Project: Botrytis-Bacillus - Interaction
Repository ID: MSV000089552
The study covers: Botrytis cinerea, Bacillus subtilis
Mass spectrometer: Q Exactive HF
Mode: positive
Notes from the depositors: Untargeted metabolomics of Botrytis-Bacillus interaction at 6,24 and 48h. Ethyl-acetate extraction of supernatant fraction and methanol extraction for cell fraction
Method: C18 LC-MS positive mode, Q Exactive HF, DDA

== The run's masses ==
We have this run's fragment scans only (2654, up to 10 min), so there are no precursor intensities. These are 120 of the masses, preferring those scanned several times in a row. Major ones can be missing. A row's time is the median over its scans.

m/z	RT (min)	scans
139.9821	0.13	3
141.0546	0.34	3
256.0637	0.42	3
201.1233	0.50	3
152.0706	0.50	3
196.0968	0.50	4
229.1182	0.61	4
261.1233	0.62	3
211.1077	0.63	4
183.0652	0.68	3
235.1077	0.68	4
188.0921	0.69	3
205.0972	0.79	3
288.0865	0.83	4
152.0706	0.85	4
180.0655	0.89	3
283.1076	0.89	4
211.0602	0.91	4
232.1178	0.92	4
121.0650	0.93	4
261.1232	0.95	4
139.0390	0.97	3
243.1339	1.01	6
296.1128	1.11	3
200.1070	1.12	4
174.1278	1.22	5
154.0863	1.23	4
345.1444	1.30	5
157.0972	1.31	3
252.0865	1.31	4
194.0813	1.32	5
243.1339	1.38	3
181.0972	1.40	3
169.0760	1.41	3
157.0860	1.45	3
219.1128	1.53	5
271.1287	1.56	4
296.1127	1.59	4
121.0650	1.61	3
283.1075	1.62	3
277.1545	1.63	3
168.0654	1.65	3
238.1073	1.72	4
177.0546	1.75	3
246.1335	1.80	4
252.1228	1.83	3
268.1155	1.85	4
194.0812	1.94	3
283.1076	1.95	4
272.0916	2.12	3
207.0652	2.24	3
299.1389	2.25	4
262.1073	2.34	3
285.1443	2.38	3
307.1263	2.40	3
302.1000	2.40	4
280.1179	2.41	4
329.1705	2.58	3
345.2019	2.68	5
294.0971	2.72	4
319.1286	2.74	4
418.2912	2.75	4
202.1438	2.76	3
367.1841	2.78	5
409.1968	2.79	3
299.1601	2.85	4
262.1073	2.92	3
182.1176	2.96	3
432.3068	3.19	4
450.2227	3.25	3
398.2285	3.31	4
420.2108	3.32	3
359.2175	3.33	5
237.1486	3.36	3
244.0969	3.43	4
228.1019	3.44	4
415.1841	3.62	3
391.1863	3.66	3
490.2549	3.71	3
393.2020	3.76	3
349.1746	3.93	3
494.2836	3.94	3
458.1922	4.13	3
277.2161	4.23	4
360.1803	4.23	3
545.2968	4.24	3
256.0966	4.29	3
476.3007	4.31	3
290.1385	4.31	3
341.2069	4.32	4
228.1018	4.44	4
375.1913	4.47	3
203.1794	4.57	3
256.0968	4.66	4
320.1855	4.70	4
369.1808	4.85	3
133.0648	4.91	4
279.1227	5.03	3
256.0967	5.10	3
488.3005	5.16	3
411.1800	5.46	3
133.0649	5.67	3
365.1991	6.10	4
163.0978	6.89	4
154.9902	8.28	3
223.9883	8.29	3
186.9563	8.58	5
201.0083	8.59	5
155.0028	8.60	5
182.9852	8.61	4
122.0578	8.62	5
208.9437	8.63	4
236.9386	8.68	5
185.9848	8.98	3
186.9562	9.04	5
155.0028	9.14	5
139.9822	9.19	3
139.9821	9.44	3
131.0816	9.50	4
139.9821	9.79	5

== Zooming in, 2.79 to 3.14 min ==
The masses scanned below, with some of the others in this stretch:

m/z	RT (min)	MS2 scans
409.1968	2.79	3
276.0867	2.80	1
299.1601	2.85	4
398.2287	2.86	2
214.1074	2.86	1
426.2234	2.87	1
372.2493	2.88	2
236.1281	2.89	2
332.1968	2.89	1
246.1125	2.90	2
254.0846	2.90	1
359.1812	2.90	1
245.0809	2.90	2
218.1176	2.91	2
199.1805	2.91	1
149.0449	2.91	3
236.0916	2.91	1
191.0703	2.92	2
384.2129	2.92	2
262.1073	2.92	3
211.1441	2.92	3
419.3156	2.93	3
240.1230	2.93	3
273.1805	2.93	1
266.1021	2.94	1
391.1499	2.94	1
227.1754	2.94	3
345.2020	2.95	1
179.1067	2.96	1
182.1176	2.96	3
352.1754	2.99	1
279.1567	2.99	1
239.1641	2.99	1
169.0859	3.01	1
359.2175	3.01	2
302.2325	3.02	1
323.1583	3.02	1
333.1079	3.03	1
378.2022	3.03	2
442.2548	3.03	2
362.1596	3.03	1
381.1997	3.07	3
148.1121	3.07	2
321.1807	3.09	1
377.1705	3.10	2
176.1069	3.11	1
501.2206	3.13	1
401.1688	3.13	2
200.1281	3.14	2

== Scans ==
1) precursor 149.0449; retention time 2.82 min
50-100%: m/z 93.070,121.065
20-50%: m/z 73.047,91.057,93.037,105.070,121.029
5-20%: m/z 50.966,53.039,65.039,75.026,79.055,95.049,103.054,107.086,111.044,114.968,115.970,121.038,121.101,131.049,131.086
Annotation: By mass alone: 111.044 C6H7O2+, 95.049 C6H7O+, 79.055 C6H7+. No confident formula. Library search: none.

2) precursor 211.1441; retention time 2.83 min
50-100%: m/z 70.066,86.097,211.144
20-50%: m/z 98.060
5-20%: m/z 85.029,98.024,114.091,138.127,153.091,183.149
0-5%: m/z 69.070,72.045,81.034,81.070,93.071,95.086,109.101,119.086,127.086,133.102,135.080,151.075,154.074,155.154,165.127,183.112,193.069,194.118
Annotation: Formula C11H18N2O2, ion [M+H]+. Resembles Cyclo(proline-leucine) (CC(C)CC1NC(=O)C2CCCN2C1=O) but not peak for peak; possibly an isomer. (Organic acids and derivatives / Carboxylic acids and derivatives).
Fragment ions:
211.144 = C11H19N2O2+ precursor
194.118 = C11H16NO2+
183.149 = C10H19N2O+
155.154 = C9H19N2+
138.127 = C9H16N+
127.086 = C6H11N2O+
114.091 = C6H12NO+
98.060 = C5H8NO+
86.097 = C5H12N+
72.045 = C3H6NO+
70.066 = C4H8N+

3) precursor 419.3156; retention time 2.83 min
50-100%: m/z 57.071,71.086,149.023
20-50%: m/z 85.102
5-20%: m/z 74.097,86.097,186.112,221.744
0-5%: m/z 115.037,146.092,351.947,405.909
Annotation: By mass alone: 86.097 C5H12N+, 85.102 C6H13+, 74.097 C4H12N+. No confident formula. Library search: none.

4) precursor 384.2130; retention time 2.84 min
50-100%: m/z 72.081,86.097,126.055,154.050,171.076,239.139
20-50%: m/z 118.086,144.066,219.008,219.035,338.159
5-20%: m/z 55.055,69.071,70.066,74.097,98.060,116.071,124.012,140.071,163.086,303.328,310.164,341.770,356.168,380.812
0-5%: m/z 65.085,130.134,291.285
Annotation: Best ion formula, uncertain: C18H30N3O6+. Estimated probability 0.82.
Fragment ions:
239.139 = C12H19N2O3+
171.076 = C7H11N2O3+
163.086 = C9H11N2O+
154.050 = C7H8NO3+
144.066 = C6H10NO3+
140.071 = C7H10NO2+
130.134 = C6H16N3+
126.055 = C6H8NO2+
118.086 = C5H12NO2+
116.071 = C5H10NO2+
98.060 = C5H8NO+
86.097 = C5H12N+
74.097 = C4H12N+
72.081 = C4H10N+
70.066 = C4H8N+
69.071 = C5H9+
55.055 = C4H7+

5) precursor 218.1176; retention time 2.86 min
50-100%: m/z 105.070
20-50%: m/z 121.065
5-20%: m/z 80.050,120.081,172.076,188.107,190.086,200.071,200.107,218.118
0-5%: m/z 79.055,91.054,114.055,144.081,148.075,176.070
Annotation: Composition C13H16NO2+; not identified further. Estimated probability 1.00.
Fragment ions:
218.118 = C13H16NO2+ precursor
200.107 = C13H14NO+
190.086 = C11H12NO2+
188.107 = C12H14NO+
172.076 = C11H10NO+
121.065 = C8H9O+
120.081 = C8H10N+
105.070 = C8H9+
91.054 = C7H7+
80.050 = C5H6N+

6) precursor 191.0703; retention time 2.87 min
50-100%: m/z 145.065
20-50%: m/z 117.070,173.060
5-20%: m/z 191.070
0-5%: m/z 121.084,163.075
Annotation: Composition C11H11O3+; not identified further. Estimated probability 1.00.
Fragment ions:
191.070 = C11H11O3+ precursor
173.060 = C11H9O2+
145.065 = C10H9O+
117.070 = C9H9+

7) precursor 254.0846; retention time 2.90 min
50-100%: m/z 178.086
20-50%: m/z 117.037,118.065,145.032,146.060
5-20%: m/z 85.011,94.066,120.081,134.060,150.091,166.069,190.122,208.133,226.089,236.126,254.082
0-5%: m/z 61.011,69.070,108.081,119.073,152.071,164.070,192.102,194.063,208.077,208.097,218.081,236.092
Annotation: Best ion formula, uncertain: C12H16NO3S+. Estimated probability 0.68.
Fragment ions:
190.122 = C12H16NO+
178.086 = C10H12NO2+
166.069 = C9H12NS+
152.071 = C8H10NO2+
150.091 = C9H12NO+
146.060 = C9H8NO+
145.032 = C6H9O2S+
134.060 = C8H8NO+
120.081 = C8H10N+
118.065 = C8H8N+
117.037 = C5H9OS+
94.066 = C6H8N+
85.011 = C4H5S+

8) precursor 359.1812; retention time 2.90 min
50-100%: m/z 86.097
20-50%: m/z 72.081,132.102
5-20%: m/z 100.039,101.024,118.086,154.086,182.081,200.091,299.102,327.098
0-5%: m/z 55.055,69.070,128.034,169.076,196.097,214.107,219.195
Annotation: Likely formula C16H26N2O7 ([M+H]+, ion C16H27N2O7+). Estimated probability 0.99. Class: Carboxylic acids and derivatives.
Fragment ions:
214.107 = C10H16NO4+
200.091 = C9H14NO4+
182.081 = C9H12NO3+
154.086 = C8H12NO2+
132.102 = C6H14NO2+
118.086 = C5H12NO2+
101.024 = C4H5O3+
100.039 = C4H6NO2+
86.097 = C5H12N+
72.081 = C4H10N+
69.070 = C5H9+

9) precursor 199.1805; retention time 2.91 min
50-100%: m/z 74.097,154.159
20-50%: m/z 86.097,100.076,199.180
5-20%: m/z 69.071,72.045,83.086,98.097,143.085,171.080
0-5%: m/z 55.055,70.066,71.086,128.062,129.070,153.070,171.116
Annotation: Composition C11H23N2O+; not identified further. May be an in-source fragment. Estimated probability 0.98.
Fragment ions:
199.180 = C11H23N2O+ precursor
154.159 = C10H20N+
100.076 = C5H10NO+
98.097 = C6H12N+
86.097 = C5H12N+
83.086 = C6H11+
74.097 = C4H12N+
72.045 = C3H6NO+
69.071 = C5H9+

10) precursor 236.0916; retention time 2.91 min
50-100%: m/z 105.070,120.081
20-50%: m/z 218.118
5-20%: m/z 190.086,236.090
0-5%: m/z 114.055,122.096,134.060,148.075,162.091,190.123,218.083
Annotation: Likely formula C12H13NO4 ([M+H]+, ion C12H14NO4+). Estimated probability 0.94.
Fragment ions:
236.090 = C12H14NO4+ precursor
190.086 = C11H12NO2+
120.081 = C8H10N+
114.055 = C5H8NO2+
105.070 = C8H9+

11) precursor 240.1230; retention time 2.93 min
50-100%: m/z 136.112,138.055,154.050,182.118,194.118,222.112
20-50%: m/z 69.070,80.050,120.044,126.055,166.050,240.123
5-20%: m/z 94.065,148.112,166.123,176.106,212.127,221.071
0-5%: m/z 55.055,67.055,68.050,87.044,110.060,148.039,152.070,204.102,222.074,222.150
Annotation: Likely formula C12H17NO4 ([M+H]+, ion C12H18NO4+). Estimated probability 0.95.
Fragment ions:
240.123 = C12H18NO4+ precursor
222.112 = C12H16NO3+
204.102 = C12H14NO2+
194.118 = C11H16NO2+
182.118 = C10H16NO2+
176.106 = C11H14NO+
166.123 = C10H16NO+
166.050 = C8H8NO3+
154.050 = C7H8NO3+
148.112 = C10H14N+
138.055 = C7H8NO2+
136.112 = C9H14N+
126.055 = C6H8NO2+
120.044 = C7H6NO+
94.065 = C6H8N+
80.050 = C5H6N+
69.070 = C5H9+
55.055 = C4H7+

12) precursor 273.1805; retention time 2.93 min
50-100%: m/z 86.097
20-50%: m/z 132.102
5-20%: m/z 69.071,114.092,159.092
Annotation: Likely formula C13H24N2O4 ([M+H]+, ion C13H25N2O4+). Estimated probability 0.98. Class: Carboxylic acids and derivatives.
Fragment ions:
159.092 = C10H11N2+
132.102 = C6H14NO2+
114.092 = C6H12NO+
86.097 = C5H12N+
69.071 = C5H9+

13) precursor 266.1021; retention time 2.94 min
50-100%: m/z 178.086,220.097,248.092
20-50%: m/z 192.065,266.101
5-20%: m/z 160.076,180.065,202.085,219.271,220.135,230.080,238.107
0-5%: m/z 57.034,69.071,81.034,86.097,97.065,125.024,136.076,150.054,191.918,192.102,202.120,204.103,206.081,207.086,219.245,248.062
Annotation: Likely formula C13H15NO5 ([M+H]+, ion C13H16NO5+). Estimated probability 0.86.
Fragment ions:
266.101 = C13H16NO5+ precursor
248.092 = C13H14NO4+
238.107 = C12H16NO4+
220.097 = C12H14NO3+
204.103 = C12H14NO2+
192.065 = C10H10NO3+
180.065 = C9H10NO3+
178.086 = C10H12NO2+
160.076 = C10H10NO+
136.076 = C8H10NO+

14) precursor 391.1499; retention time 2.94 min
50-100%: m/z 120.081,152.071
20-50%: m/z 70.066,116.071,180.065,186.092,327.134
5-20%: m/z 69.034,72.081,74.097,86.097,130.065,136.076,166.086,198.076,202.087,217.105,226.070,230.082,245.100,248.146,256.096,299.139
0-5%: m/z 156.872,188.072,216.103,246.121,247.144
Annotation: Best ion formula, uncertain: C19H23N2O7+. This spectrum alone may not be enough to confirm it. Estimated probability 0.54.
Fragment ions:
327.134 = C18H19N2O4+
299.139 = C17H19N2O3+
247.144 = C14H19N2O2+
230.082 = C13H12NO3+
202.087 = C12H12NO2+
198.076 = C9H12NO4+
186.092 = C12H12NO+
180.065 = C9H10NO3+
166.086 = C9H12NO2+
152.071 = C8H10NO2+
136.076 = C8H10NO+
130.065 = C9H8N+
120.081 = C8H10N+
116.071 = C5H10NO2+
86.097 = C5H12N+
74.097 = C4H12N+
72.081 = C4H10N+
70.066 = C4H8N+
69.034 = C4H5O+

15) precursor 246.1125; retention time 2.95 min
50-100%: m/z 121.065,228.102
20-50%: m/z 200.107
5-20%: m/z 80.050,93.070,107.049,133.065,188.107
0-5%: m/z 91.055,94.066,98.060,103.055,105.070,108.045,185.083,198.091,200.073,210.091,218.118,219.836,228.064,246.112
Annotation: Composition C14H16NO3+; not identified further. Estimated probability 1.00.
Fragment ions:
246.112 = C14H16NO3+ precursor
228.102 = C14H14NO2+
200.107 = C13H14NO+
188.107 = C12H14NO+
133.065 = C9H9O+
121.065 = C8H9O+
107.049 = C7H7O+
93.070 = C7H9+
80.050 = C5H6N+

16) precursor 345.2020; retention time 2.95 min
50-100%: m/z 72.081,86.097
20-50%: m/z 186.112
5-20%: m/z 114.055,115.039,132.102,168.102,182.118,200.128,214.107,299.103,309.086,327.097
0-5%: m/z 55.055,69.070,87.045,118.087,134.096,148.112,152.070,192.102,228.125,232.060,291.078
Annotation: Likely formula C16H28N2O6 ([M+H]+, ion C16H29N2O6+). Estimated probability 0.98. Class: Carboxylic acids and derivatives.
Fragment ions:
214.107 = C10H16NO4+
200.128 = C10H18NO3+
186.112 = C9H16NO3+
182.118 = C10H16NO2+
168.102 = C9H14NO2+
132.102 = C6H14NO2+
115.039 = C5H7O3+
114.055 = C5H8NO2+
86.097 = C5H12N+
72.081 = C4H10N+

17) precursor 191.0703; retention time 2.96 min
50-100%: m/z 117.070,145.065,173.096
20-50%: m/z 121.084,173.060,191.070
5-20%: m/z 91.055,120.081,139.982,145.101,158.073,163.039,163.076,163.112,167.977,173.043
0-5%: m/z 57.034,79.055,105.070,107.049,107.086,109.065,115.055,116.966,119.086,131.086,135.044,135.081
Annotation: Composition C11H11O3+; not identified further. May be an in-source fragment. Estimated probability 1.00.
Fragment ions:
191.070 = C11H11O3+ precursor
173.060 = C11H9O2+
163.076 = C10H11O2+
163.039 = C9H7O3+
145.065 = C10H9O+
117.070 = C9H9+
107.086 = C8H11+
107.049 = C7H7O+
91.055 = C7H7+

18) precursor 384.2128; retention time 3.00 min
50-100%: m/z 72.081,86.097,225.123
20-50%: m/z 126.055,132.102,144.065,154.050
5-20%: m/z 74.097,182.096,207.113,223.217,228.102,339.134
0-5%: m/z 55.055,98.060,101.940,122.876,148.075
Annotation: Composition C18H30N3O6+; not identified further. Estimated probability 0.94.
Fragment ions:
225.123 = C11H17N2O3+
223.217 = C14H27N2+
207.113 = C11H15N2O2+
182.096 = C13H12N+
154.050 = C7H8NO3+
144.065 = C6H10NO3+
132.102 = C6H14NO2+
126.055 = C6H8NO2+
98.060 = C5H8NO+
86.097 = C5H12N+
74.097 = C4H12N+
72.081 = C4H10N+

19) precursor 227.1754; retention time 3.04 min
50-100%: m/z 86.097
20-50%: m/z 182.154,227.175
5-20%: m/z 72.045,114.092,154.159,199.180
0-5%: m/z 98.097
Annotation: Composition C12H23N2O2+; not identified further. Estimated probability 1.00. Class: Carboxylic acids and derivatives.
Fragment ions:
227.175 = C12H23N2O2+ precursor
199.180 = C11H23N2O+
182.154 = C11H20NO+
154.159 = C10H20N+
114.092 = C6H12NO+
86.097 = C5H12N+
72.045 = C3H6NO+

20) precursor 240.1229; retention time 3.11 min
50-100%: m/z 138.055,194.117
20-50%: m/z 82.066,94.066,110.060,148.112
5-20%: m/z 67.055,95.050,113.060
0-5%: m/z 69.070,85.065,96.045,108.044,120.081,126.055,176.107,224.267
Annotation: Likely formula C12H17NO4 ([M+H]+, ion C12H18NO4+). Estimated probability 0.95.
Fragment ions:
194.117 = C11H16NO2+
176.107 = C11H14NO+
148.112 = C10H14N+
138.055 = C7H8NO2+
126.055 = C6H8NO2+
120.081 = C8H10N+
113.060 = C6H9O2+
110.060 = C6H8NO+
95.050 = C6H7O+
94.066 = C6H8N+
82.066 = C5H8N+
67.055 = C5H7+

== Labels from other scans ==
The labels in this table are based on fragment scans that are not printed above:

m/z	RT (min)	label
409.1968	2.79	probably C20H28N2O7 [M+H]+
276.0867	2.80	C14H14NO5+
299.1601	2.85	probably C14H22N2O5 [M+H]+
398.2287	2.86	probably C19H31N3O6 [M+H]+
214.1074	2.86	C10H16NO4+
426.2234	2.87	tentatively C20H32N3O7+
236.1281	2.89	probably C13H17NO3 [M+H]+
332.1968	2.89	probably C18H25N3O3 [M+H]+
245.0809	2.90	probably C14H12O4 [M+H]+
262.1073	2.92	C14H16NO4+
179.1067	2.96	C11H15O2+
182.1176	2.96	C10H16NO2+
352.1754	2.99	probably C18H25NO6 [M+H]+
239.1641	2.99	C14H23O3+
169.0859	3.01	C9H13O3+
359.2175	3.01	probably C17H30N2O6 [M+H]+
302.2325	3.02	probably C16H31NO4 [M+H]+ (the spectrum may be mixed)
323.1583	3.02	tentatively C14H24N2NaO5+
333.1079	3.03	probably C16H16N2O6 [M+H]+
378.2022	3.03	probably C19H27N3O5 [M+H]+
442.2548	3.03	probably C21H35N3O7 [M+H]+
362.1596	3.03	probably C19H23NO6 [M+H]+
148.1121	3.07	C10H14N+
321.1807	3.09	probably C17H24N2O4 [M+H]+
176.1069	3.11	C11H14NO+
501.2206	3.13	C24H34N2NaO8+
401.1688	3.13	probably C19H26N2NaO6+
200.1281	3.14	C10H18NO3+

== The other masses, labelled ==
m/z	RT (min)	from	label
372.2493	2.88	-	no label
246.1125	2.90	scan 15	C14H16NO3+
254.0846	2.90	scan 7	tentatively C12H16NO3S+
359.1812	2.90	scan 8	probably C16H26N2O7 [M+H]+
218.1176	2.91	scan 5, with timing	probably [M+H-H2O]+ of the molecule that gives 236.1281 (C13H17NO3)
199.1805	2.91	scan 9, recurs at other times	C11H23N2O+ (perhaps background, or a peak's tail)
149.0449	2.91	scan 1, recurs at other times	no label (perhaps background, or a peak's tail)
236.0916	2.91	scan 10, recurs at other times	probably C12H13NO4 [M+H]+ (perhaps background, or a peak's tail)
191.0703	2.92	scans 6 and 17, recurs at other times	C11H11O3+ (perhaps background, or a peak's tail)
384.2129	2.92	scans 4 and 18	tentatively C18H30N3O6+
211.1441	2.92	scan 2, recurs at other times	tentatively Cyclo(proline-leucine) or an isomer, C11H18N2O2 [M+H]+ (perhaps background, or a peak's tail)
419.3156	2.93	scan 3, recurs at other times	no label (perhaps background, or a peak's tail)
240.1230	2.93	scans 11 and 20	probably C12H17NO4 [M+H]+
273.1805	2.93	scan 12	probably C13H24N2O4 [M+H]+
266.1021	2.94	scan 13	probably C13H15NO5 [M+H]+
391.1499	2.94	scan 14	tentatively C19H23N2O7+
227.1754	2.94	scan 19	C12H23N2O2+
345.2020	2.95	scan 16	probably C16H28N2O6 [M+H]+
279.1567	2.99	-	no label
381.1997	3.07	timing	probably [M+Na]+ of the molecule that gives 359.2175 (C17H30N2O6)
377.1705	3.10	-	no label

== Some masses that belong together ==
- At 2.89 min, 2 masses probably come from one molecule, C13H17NO3: 236.1281 [M+H]+ and 218.1176 [M+H-H2O]+.
- At 3.01 min, 2 masses probably come from one molecule, C17H30N2O6: 359.2175 [M+H]+ and 381.1997 [M+Na]+.